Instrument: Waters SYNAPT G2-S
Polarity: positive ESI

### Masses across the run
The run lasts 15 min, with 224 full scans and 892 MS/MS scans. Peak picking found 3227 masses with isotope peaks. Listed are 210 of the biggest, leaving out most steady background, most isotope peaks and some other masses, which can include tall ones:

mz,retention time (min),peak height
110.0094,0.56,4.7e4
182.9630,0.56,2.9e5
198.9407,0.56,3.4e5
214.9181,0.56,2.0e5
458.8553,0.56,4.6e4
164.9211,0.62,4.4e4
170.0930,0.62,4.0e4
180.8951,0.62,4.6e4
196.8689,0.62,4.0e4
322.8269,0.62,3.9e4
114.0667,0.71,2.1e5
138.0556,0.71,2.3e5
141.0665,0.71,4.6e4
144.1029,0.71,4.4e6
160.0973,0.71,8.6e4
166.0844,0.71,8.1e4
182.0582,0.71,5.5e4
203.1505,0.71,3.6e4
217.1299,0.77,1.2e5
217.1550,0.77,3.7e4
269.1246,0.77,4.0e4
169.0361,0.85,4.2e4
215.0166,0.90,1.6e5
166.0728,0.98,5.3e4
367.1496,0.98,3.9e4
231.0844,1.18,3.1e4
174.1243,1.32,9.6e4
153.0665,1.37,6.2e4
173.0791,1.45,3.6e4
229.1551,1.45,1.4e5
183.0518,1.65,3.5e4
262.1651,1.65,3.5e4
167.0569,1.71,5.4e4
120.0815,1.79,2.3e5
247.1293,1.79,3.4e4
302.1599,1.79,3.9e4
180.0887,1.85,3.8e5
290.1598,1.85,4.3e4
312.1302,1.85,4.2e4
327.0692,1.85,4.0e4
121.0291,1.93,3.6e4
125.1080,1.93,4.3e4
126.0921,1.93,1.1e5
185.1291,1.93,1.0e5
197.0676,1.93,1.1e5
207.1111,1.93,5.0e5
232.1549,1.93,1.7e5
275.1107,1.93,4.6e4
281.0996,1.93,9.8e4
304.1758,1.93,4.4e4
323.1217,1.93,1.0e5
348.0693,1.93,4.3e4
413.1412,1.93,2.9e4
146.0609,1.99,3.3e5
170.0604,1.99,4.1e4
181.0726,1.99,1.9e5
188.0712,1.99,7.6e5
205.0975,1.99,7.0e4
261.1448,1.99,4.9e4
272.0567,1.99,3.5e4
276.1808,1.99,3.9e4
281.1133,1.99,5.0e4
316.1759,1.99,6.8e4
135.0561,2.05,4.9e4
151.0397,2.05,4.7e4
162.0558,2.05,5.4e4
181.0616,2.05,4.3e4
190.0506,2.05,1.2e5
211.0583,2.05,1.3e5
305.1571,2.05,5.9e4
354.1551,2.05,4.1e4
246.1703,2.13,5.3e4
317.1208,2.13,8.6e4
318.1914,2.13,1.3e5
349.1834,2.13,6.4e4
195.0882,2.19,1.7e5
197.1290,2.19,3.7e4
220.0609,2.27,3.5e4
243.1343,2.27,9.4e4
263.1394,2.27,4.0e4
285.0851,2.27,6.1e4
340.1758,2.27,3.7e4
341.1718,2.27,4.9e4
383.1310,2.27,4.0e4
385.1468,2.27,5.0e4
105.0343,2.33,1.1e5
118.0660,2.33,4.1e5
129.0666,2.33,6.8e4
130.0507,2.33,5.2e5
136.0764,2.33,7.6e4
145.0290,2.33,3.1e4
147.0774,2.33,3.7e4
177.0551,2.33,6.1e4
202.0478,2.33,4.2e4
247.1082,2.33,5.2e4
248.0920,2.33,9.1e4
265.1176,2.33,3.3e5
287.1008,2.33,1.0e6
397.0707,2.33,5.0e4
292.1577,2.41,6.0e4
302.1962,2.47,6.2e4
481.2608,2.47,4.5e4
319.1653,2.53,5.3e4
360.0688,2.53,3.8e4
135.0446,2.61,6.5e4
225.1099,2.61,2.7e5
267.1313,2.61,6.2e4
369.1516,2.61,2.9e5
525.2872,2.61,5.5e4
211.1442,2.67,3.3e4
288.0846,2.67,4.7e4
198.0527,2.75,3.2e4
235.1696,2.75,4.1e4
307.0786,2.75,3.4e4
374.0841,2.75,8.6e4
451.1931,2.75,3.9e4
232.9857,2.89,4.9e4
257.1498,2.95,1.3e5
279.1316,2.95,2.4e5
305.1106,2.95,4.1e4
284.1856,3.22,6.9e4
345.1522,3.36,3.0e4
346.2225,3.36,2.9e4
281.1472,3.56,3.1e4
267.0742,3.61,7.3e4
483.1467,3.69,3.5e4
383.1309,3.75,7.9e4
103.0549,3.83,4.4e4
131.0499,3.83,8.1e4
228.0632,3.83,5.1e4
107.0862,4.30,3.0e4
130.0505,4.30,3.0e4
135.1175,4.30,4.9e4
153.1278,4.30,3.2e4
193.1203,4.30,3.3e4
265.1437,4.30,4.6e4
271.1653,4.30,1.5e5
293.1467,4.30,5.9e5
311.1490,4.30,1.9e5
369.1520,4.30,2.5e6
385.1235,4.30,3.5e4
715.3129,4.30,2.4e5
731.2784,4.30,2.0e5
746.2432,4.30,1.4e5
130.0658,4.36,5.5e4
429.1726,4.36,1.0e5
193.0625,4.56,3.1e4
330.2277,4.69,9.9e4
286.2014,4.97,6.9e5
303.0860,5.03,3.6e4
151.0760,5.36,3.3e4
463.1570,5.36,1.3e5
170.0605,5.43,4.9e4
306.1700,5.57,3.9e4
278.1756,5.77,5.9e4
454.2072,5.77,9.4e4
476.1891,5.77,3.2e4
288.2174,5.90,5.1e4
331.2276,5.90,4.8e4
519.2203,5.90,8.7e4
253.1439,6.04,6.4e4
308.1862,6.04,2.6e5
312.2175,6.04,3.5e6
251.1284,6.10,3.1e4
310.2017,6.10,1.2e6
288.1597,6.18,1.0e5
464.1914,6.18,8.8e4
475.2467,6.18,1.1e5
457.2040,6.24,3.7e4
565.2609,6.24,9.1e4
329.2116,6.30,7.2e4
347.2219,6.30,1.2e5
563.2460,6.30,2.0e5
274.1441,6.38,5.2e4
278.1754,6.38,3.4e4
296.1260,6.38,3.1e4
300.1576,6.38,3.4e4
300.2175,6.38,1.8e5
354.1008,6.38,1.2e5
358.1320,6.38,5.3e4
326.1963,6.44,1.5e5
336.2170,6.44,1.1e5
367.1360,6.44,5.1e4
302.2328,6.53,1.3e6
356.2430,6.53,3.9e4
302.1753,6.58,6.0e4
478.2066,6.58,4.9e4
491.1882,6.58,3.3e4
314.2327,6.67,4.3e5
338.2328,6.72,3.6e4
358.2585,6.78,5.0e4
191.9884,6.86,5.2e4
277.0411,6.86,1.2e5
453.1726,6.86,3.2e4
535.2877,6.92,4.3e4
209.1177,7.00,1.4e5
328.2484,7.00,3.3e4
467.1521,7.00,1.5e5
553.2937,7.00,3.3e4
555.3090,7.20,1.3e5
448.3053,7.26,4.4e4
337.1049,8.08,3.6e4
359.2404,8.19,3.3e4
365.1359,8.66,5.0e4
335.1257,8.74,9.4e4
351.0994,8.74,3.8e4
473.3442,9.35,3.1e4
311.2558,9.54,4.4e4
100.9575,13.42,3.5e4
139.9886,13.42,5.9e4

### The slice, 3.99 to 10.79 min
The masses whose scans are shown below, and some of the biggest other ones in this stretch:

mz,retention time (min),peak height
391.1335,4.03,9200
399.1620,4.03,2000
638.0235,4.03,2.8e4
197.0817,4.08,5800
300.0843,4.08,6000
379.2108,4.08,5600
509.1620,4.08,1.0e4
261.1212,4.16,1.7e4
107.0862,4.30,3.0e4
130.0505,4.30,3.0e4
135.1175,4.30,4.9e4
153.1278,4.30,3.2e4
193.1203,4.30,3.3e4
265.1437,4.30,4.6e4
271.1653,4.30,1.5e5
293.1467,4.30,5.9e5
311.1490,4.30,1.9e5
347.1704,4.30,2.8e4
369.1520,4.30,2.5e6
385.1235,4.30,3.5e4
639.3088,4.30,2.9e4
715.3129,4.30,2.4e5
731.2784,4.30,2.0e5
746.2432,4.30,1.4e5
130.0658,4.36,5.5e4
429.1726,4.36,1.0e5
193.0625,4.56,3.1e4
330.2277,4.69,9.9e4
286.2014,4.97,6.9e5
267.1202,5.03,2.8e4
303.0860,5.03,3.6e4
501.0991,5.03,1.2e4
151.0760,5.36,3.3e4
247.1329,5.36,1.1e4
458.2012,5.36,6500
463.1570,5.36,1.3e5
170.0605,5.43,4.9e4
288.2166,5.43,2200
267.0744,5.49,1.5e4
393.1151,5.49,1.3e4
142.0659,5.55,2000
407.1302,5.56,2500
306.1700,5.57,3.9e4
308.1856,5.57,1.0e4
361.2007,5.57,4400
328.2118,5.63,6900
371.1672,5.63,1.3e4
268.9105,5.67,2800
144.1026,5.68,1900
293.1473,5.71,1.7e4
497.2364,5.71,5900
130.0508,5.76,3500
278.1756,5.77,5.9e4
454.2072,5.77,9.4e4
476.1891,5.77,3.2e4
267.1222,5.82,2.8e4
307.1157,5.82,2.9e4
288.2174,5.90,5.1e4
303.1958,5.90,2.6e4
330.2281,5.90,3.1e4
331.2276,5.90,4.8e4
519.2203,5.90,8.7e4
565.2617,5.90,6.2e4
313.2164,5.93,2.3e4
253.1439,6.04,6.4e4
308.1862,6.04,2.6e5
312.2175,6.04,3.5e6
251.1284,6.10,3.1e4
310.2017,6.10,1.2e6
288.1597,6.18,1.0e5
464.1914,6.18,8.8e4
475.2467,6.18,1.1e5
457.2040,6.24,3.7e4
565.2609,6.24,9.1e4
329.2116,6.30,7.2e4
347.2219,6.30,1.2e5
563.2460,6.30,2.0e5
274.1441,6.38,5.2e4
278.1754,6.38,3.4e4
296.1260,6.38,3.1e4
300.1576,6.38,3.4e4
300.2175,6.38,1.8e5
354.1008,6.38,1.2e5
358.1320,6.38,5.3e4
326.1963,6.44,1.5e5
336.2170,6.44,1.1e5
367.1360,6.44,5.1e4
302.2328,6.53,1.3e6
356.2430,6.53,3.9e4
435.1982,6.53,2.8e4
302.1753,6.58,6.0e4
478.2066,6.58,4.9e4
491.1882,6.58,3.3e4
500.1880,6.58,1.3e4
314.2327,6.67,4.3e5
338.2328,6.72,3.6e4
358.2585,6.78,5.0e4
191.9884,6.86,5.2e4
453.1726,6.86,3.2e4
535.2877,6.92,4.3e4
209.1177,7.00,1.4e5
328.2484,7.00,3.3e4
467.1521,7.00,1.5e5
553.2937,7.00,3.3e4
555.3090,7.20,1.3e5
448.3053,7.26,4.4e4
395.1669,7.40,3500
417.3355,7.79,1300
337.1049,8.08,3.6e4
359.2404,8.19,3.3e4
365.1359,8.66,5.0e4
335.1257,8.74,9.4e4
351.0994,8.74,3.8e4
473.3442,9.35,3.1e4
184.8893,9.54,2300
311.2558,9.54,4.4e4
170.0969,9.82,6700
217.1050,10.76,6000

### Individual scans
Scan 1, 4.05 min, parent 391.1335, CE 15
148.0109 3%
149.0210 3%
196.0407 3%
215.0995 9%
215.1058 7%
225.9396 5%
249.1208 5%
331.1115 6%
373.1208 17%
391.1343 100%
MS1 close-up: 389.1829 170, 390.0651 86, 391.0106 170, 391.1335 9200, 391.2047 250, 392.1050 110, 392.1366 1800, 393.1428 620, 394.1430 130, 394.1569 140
Precursor loses C2H4O2 to 331.1115, C6H8O6 to 215.0995.

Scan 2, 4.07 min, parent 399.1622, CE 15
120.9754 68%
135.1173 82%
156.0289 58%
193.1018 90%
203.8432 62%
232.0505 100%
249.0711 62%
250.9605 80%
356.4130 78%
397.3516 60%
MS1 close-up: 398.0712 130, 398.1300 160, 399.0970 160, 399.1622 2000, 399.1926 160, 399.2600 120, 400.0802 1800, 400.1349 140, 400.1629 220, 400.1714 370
Best ion formula, uncertain: C19H27O9+. This ion alone may not settle the call. Much of the strong signal is not assigned to this ion.

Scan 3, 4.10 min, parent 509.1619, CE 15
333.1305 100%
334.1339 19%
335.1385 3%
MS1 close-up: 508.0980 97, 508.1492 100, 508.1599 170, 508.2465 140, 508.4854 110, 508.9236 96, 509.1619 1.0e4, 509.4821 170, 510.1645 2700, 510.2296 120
Best ion formula, uncertain: C22H30NaO12+. Confidence 0.85.
Peaks:
m/z 333.1305 C16H22NaO6+

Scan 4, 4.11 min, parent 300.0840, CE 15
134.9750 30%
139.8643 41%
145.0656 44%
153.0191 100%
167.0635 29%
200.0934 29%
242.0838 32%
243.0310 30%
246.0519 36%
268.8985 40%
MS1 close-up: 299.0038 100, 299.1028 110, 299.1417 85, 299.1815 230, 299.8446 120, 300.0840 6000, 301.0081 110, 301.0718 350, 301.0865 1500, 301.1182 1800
Precursor loses 3 H2O to 246.0519.

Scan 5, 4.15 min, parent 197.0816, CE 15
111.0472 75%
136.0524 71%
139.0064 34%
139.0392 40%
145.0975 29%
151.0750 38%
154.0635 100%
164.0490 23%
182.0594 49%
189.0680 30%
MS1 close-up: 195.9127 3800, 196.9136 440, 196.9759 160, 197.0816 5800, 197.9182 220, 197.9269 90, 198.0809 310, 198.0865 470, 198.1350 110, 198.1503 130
Best ion formula, uncertain: C10H13O4+. Much of the strong signal is not assigned to this ion.

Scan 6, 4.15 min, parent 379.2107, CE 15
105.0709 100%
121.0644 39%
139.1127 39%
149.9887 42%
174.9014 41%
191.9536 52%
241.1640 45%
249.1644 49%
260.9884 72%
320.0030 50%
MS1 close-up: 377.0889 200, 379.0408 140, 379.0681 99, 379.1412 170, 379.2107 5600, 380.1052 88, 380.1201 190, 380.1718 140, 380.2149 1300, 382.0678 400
Best ion formula, uncertain: C21H31O6+. This scan alone may not settle the call. Much of the strong signal is not assigned to this ion.

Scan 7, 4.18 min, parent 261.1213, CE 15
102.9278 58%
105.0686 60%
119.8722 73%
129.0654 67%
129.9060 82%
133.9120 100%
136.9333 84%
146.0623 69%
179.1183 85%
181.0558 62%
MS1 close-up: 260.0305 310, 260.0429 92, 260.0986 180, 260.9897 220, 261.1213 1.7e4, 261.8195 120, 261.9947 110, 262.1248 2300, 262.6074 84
Ion formula C12H18N2NaO3+; adduct and structure open. This ion alone may not settle the call. Much of the strong signal is not assigned to this ion.

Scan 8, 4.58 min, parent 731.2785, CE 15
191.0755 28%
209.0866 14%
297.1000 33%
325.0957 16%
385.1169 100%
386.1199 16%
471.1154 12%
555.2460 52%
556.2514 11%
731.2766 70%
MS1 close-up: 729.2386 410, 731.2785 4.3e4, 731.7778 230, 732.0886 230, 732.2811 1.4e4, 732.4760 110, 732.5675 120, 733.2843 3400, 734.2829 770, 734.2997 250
Precursor loses C6H8O6 to 555.2460.

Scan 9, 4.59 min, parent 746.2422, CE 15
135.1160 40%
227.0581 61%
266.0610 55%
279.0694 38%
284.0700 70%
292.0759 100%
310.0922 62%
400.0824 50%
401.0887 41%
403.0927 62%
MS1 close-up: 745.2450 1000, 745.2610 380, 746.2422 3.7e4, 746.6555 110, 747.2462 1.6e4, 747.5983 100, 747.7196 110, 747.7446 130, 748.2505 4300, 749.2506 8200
Ranked ion formulas (unconfirmed): C39H40NO14+ 0.17.

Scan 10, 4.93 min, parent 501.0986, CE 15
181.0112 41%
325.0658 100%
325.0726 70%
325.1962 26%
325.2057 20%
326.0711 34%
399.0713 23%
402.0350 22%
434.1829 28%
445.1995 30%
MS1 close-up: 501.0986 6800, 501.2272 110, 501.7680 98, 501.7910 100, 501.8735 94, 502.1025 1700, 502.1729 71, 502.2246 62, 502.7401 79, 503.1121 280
Best ion formula, uncertain: C22H22NaO12+. Much of the strong signal is not assigned to this ion.

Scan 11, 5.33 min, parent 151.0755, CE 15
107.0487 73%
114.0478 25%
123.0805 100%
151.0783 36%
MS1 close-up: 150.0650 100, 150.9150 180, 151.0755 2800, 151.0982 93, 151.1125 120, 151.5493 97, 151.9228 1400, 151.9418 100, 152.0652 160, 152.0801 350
Ion C9H11O2+, likely [M+H]+ of C9H10O2; structure open. Confidence 0.83.
Peaks:
m/z 107.0487 C7H7O+ loss of C2H4O
m/z 123.0805 C8H11O+ loss of CO

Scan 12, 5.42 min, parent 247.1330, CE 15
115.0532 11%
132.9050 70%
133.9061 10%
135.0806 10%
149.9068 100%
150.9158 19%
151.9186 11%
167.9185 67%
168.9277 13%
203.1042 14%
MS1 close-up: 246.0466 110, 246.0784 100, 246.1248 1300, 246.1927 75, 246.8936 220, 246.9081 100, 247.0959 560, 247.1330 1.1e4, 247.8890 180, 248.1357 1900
Best ion formula, uncertain: C15H19O3+. Much of the strong signal is not assigned to this ion.

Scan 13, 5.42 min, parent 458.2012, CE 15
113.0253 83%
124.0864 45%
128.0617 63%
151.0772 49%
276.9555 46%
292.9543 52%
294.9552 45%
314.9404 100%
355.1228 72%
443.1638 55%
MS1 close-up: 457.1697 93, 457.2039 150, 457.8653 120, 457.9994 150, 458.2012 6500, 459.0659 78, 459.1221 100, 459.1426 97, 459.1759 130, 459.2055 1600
Ion formula C21H32NO10+; adduct and structure open. This scan alone may not settle the call. Much of the strong signal is not assigned to this ion.

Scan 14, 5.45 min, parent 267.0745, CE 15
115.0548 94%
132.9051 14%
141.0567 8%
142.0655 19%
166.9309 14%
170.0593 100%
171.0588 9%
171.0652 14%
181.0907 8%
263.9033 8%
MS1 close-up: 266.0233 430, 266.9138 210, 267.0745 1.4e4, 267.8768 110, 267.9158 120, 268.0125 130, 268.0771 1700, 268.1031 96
Best ion formula, uncertain: C13H12N2NaO3+. This scan alone may not settle the call. Confidence 0.76.
Ranked candidates for C13H12N2O3 [M+Na]+:
2-[3-(1H-indol-2-yl)prop-2-enoylamino]acetic acid, O=C(O)CNC(=O)C=Cc1cc2ccccc2[nH]1 0.11
Indolyl-3-acryloylglycine, O=C(O)CNC(=O)C=Cc1c[nH]c2ccccc12 0.04
something else 0.85
Peaks:
m/z 115.0548 C9H7+
m/z 142.0655 C10H8N+

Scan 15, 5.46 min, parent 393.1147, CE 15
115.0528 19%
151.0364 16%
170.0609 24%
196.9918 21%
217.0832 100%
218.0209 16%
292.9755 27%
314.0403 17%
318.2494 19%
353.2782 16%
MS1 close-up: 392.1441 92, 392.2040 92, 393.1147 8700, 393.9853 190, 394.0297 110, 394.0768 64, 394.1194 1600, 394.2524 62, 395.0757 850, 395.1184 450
Precursor loses C6H8O6 to 217.0832.

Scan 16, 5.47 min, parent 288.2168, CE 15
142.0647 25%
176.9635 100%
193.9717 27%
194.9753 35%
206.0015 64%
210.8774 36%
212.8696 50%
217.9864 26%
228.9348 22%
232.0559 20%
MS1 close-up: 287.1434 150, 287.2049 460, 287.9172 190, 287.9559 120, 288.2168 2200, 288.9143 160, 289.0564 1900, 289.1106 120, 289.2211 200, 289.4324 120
Not annotated.

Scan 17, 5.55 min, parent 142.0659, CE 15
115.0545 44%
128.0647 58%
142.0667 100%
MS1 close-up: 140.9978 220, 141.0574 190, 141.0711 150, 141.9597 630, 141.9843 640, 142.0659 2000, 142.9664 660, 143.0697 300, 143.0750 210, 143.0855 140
Ion formula C10H8N+; adduct and structure open. This scan alone may not settle the call. The spectrum may be mixed.

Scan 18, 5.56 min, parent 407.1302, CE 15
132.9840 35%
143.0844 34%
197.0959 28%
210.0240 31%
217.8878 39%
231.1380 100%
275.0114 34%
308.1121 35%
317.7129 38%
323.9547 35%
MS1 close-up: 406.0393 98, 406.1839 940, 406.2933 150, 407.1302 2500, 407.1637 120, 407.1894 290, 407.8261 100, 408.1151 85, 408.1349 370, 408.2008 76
No confident match or formula.

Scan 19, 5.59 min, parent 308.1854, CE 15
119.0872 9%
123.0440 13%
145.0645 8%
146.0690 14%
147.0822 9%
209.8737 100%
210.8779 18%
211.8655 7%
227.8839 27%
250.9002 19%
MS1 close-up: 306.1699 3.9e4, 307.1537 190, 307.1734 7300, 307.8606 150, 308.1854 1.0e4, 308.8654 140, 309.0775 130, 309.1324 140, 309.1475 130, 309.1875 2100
Best ion formula, uncertain: C17H26NO4+. Much of the strong signal is not assigned to this ion.

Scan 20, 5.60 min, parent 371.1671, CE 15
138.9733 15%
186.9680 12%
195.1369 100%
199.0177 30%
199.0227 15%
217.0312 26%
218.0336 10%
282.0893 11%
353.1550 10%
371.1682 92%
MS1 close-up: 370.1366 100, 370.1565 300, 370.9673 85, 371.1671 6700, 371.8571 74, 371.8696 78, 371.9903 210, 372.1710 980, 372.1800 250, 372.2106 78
Best ion formula, uncertain: C16H28NaO8+. Confidence 0.59.
Peaks:
m/z 195.1369 C10H20NaO2+
m/z 217.0312 C6H10NaO7+
m/z 353.1550 C16H26NaO7+ loss of H2O
m/z 371.1682 C16H28NaO8+ precursor

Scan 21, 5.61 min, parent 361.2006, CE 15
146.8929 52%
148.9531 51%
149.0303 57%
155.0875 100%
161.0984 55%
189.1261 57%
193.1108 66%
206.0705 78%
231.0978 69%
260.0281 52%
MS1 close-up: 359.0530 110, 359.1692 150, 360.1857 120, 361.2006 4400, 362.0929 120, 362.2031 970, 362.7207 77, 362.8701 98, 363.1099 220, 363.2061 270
Best ion formula, uncertain: C21H29O5+. Much of the strong signal is not assigned to this ion.

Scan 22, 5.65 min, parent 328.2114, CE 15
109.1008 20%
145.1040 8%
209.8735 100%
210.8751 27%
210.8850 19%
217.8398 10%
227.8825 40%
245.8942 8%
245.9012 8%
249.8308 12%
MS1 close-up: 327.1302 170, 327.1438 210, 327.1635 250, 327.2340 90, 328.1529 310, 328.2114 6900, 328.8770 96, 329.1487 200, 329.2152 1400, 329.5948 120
Best ion formula, uncertain: C17H30NO5+. This ion alone may not settle the call. Much of the strong signal is not assigned to this ion.

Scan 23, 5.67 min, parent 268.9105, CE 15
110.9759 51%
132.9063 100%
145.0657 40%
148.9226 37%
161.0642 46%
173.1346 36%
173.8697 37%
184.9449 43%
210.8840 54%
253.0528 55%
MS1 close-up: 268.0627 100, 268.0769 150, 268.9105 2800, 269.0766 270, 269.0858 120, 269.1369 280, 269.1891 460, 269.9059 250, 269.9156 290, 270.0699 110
No confident match or formula.

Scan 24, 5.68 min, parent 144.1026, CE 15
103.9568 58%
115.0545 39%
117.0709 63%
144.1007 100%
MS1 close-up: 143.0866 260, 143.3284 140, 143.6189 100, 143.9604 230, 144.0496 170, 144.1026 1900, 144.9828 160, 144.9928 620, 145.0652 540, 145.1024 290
Best ion formula, uncertain: C7H14NO2+. This scan alone may not settle the call. Much of the strong signal is not assigned to this ion. The spectrum may be mixed.

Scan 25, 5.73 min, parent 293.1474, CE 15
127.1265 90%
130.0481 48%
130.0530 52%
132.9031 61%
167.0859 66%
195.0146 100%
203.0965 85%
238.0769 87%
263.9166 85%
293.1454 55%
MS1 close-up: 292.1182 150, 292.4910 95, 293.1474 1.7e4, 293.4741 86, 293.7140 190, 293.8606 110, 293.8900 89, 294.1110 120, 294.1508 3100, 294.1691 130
Ion formula C13H22N2NaO4+; adduct and structure open. This scan alone may not settle the call. Much of the strong signal is not assigned to this ion.

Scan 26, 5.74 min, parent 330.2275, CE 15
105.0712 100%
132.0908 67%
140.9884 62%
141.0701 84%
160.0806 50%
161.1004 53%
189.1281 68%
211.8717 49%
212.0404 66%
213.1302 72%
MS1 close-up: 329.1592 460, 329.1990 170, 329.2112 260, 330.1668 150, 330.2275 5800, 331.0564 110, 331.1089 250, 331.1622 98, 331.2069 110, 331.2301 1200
Best ion formula, uncertain: C17H32NO5+. This scan alone may not settle the call. Much of the strong signal is not assigned to this ion.

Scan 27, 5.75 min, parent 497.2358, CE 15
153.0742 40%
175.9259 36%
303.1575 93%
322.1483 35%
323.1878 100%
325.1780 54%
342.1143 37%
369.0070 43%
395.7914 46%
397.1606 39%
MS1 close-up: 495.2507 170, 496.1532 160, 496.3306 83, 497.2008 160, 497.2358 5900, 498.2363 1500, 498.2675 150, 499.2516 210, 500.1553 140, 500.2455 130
Best ion formula, uncertain: C25H37O10+. This ion alone may not settle the call. Much of the strong signal is not assigned to this ion.

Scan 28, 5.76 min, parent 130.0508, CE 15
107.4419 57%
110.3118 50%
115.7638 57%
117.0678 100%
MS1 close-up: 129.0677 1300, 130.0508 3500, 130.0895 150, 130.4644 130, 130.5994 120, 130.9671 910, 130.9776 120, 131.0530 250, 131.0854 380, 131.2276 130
Best ion formula, uncertain: C5H8NO3+. This scan alone may not settle the call. Much of the strong signal is not assigned to this ion.

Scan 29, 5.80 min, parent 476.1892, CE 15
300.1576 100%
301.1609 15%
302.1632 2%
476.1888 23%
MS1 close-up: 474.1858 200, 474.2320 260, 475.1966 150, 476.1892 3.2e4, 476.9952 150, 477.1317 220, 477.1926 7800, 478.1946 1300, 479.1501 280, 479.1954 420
Ion C22H31NNaO9+, likely [M+Na]+ of C22H31NO9; structure open. This ion alone may not settle the call. Confidence 0.89.
Peaks:
m/z 300.1576 C16H23NNaO3+
m/z 476.1888 C22H31NNaO9+ precursor

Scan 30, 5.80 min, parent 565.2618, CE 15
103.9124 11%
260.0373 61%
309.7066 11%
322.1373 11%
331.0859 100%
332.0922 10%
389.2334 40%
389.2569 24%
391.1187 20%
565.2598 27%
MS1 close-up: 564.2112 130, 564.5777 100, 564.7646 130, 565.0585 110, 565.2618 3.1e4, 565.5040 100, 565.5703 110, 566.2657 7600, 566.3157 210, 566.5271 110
Ion C27H42NaO11+, likely [M+Na]+ of C27H42O11; structure open. Confidence 0.92. Class: Steroids and steroid derivatives. This scan alone may not settle the call.
Ranked candidates for C27H42O11 [M+Na]+:
Cortolone-3-glucuronide, CC12CC(OC3OC(C(=O)O)C(O)C(O)C3O)CCC1CCC1C2C(=O)CC2(C)C1CCC2(O)C(O)CO 0.19
CC12CCC(O)CC1CCC1C2C(O)CC2(C)C1CCC2(O)C(=O)COC1OC(C(=O)O)C(O)C(O)C1O 0.10
CC12CCC(OC3OC(C(=O)O)C(O)C(O)C3O)CC1CCC1C2C(O)CC2(C)C1CCC2(O)C(=O)CO 0.07
CC12CC(=O)C(OC3OC(C(=O)O)C(O)C(O)C3O)CC1CCC1C2C(O)CC2(C)C1CCC2(O)CCO 0.05
something else 0.59
Peaks:
m/z 389.2569 C20H37O7+
m/z 391.1187 C14H24NaO11+
m/z 565.2598 C27H42NaO11+ precursor

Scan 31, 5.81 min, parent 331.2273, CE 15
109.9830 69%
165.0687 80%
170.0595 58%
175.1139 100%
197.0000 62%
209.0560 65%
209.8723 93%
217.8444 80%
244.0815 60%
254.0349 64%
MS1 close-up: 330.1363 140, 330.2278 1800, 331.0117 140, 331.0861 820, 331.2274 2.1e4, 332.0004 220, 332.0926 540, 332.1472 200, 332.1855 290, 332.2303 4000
Ion formula C21H31O3+; adduct and structure open. This scan alone may not settle the call. Much of the strong signal is not assigned to this ion.

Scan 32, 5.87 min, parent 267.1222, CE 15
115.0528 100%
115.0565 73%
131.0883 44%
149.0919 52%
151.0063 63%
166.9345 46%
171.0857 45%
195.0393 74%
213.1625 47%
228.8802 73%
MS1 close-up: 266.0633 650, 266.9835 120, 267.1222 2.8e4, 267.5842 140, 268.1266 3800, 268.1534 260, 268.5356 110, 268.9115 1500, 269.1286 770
Best ion formula, uncertain: C14H19O5+. This scan alone may not settle the call. Much of the strong signal is not assigned to this ion.

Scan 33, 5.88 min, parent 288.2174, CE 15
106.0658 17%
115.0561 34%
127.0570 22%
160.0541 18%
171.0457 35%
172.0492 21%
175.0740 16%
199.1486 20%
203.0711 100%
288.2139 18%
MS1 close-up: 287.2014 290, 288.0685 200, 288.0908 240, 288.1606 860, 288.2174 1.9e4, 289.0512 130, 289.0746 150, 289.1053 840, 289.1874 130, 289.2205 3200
Best ion formula, uncertain: C15H30NO4+. This scan alone may not settle the call. Much of the strong signal is not assigned to this ion.

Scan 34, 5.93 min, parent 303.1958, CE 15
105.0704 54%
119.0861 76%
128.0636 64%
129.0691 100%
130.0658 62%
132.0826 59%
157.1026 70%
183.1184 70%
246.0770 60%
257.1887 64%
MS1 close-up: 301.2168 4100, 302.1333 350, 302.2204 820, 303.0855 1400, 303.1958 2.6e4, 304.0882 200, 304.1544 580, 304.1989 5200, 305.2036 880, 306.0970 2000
Ion formula C19H27O3+; adduct and structure open. Much of the strong signal is not assigned to this ion.

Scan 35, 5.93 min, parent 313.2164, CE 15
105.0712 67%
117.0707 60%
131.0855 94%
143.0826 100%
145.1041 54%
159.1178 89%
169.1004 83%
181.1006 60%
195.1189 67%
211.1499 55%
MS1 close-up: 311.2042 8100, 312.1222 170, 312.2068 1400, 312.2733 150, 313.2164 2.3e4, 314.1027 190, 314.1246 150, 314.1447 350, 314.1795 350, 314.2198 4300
Best ion formula, uncertain: C21H29O2+.

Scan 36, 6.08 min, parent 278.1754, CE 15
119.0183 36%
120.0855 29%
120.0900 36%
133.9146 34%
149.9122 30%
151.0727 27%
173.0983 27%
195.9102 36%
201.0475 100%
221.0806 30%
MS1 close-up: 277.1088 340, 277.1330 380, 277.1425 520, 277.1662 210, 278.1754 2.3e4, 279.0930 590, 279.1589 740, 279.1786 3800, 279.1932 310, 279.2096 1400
Best ion formula, uncertain: C16H24NO3+. This scan alone may not settle the call. Much of the strong signal is not assigned to this ion.

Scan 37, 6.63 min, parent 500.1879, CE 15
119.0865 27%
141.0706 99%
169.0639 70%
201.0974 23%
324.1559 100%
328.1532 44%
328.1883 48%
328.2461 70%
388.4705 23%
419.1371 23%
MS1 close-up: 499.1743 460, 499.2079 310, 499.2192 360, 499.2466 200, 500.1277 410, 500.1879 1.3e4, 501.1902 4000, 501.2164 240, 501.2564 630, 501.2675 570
Best ion formula, uncertain: C24H31NNaO9+. This ion alone may not settle the call. Confidence 0.70.
Peaks:
m/z 119.0865 C9H11+
m/z 141.0706 C11H9+
m/z 324.1559 C18H23NNaO3+
m/z 419.1371 C21H23O9+ loss of C3H8NNa

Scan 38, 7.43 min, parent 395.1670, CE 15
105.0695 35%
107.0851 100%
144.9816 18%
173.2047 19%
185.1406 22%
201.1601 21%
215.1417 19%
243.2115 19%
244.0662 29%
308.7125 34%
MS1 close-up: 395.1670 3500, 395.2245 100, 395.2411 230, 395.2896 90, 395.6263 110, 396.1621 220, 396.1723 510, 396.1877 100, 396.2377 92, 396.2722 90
Unassigned.

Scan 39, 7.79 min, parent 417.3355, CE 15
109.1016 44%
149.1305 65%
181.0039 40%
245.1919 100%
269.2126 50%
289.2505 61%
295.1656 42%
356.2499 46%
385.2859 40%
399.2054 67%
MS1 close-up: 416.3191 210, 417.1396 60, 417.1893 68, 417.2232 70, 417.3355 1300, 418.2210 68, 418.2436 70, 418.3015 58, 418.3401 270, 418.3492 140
Best ion formula, uncertain: C27H45O3+. Much of the strong signal is not assigned to this ion.

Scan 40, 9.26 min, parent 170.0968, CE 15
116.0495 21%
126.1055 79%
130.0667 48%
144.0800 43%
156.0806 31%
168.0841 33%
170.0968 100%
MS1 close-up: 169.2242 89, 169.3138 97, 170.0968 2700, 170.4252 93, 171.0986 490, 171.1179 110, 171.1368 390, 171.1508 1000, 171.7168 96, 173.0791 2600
Best ion formula, uncertain: C12H12N+.

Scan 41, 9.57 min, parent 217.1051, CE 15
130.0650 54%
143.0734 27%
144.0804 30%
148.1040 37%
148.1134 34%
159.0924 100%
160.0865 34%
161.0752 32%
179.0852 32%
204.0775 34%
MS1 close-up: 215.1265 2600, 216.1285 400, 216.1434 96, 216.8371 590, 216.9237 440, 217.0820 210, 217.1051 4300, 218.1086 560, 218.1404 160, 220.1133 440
Unassigned.

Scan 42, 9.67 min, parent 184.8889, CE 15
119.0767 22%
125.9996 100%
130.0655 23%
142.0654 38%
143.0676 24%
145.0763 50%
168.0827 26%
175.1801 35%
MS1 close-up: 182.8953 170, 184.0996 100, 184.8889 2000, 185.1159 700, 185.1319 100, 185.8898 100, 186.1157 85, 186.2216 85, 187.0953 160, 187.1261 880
Unknown. The spectrum may be mixed.

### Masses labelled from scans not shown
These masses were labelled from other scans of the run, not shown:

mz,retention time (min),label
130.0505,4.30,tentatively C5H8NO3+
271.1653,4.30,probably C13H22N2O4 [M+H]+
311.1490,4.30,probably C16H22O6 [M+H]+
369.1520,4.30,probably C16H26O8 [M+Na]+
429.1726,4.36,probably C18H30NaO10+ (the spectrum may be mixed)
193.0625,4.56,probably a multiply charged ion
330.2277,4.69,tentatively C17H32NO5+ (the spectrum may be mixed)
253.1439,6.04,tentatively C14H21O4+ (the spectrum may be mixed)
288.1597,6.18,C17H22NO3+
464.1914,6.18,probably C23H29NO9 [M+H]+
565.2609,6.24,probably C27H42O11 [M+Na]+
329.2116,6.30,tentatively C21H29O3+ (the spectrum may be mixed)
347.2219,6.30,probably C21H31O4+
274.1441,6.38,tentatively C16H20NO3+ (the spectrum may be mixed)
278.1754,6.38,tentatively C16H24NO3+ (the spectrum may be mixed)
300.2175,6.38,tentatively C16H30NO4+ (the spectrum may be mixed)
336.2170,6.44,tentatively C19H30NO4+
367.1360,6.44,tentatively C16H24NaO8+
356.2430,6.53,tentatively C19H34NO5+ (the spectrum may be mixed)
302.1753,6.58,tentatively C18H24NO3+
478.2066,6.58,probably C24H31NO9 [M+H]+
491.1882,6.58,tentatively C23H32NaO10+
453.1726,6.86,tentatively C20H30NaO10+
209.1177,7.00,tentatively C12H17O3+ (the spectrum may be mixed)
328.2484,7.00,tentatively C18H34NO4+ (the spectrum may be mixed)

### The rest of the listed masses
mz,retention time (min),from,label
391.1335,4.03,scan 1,unknown
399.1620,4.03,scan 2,tentatively C19H27O9+ (the spectrum may be mixed)
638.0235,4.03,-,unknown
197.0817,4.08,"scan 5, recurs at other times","tentatively C10H13O4+ (the spectrum may be mixed) (perhaps background, or a peak's tail)"
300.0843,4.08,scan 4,unknown
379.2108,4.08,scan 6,tentatively C21H31O6+ (the spectrum may be mixed)
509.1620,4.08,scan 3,tentatively C22H30NaO12+
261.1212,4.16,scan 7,probably C12H18N2NaO3+ (the spectrum may be mixed)
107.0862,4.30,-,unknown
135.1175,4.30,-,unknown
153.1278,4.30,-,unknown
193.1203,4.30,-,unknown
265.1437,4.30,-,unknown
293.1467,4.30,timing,probably [M+Na]+ of the molecule that gives 271.1653 (C13H22N2O4)
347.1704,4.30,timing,probably [M+H]+ of the molecule that gives 369.1520 (C16H26O8)
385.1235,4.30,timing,probably [M+K]+ of the molecule that gives 369.1520 (C16H26O8)
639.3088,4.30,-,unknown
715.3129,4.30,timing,probably [2M+Na]+ of the molecule that gives 369.1520 (C16H26O8)
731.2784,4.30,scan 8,unknown
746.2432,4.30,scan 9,unknown
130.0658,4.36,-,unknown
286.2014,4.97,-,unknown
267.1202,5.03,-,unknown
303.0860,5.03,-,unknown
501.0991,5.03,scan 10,tentatively C22H22NaO12+ (the spectrum may be mixed)
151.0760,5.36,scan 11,probably C9H10O2 [M+H]+
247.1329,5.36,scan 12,tentatively C15H19O3+ (the spectrum may be mixed)
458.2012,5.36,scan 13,probably C21H32NO10+ (the spectrum may be mixed)
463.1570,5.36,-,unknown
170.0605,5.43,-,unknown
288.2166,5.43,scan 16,unknown
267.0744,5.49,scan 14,tentatively C13H12N2NaO3+
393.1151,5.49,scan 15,unknown
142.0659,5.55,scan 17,probably C10H8N+ (the spectrum may be mixed)
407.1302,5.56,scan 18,unknown
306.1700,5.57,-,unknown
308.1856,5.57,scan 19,tentatively C17H26NO4+ (the spectrum may be mixed)
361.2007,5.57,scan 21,tentatively C21H29O5+ (the spectrum may be mixed)
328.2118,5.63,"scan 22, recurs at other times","tentatively C17H30NO5+ (the spectrum may be mixed) (perhaps background, or a peak's tail)"
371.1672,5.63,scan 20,tentatively C16H28NaO8+
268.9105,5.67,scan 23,unknown
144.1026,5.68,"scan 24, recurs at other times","tentatively C7H14NO2+ (the spectrum may be mixed) (perhaps background, or a peak's tail)"
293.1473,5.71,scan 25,probably C13H22N2NaO4+ (the spectrum may be mixed)
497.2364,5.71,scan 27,tentatively C25H37O10+ (the spectrum may be mixed)
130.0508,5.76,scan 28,tentatively C5H8NO3+ (the spectrum may be mixed)
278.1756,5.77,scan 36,tentatively C16H24NO3+ (the spectrum may be mixed)
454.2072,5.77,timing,probably [M+H]+ of the molecule that gives 476.1891 (C22H31NO9)
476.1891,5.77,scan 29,probably C22H31NO9 [M+Na]+
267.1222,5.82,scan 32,tentatively C14H19O5+ (the spectrum may be mixed)
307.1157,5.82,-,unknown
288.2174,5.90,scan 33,tentatively C15H30NO4+ (the spectrum may be mixed)
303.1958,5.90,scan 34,probably C19H27O3+ (the spectrum may be mixed)
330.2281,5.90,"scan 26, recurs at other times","tentatively C17H32NO5+ (the spectrum may be mixed) (perhaps background, or a peak's tail)"
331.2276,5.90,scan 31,probably C21H31O3+ (the spectrum may be mixed)
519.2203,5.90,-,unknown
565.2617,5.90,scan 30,probably C27H42O11 [M+Na]+
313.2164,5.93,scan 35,tentatively C21H29O2+
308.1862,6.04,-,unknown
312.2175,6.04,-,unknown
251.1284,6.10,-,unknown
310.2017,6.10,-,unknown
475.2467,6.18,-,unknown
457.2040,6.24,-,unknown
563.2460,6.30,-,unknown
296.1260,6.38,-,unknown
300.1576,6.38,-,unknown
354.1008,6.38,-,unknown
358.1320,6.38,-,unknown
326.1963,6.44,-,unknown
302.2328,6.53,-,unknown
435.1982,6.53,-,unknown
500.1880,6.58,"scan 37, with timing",probably [M+Na]+ of the molecule that gives 478.2066 (C24H31NO9)
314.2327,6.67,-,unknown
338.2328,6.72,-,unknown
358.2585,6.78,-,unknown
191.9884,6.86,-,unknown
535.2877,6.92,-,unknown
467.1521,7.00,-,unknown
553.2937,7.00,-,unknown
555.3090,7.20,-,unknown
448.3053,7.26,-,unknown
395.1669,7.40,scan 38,unknown
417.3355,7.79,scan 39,tentatively C27H45O3+ (the spectrum may be mixed)
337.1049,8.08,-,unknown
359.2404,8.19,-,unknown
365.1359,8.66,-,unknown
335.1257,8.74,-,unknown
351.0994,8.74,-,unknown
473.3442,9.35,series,"probably a PEG-type polymer or detergent, in a series with steps of C2H4O"
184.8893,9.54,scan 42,unknown
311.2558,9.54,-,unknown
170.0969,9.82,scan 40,tentatively C12H12N+
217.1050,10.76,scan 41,unknown

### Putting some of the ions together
- At 4.30 min, 4 masses probably come from one molecule, C16H26O8: 369.1520 [M+Na]+, 347.1704 [M+H]+, 385.1235 [M+K]+ and 715.3129 [2M+Na]+.
- At 4.30 min, 2 masses probably come from one molecule, C13H22N2O4: 271.1653 [M+H]+ and 293.1467 [M+Na]+.
- At 5.77 min, 2 masses probably come from one molecule, C22H31NO9: 476.1891 [M+Na]+ and 454.2072 [M+H]+.
- At 6.58 min, 2 masses probably come from one molecule, C24H31NO9: 478.2066 [M+H]+ and 500.1880 [M+Na]+.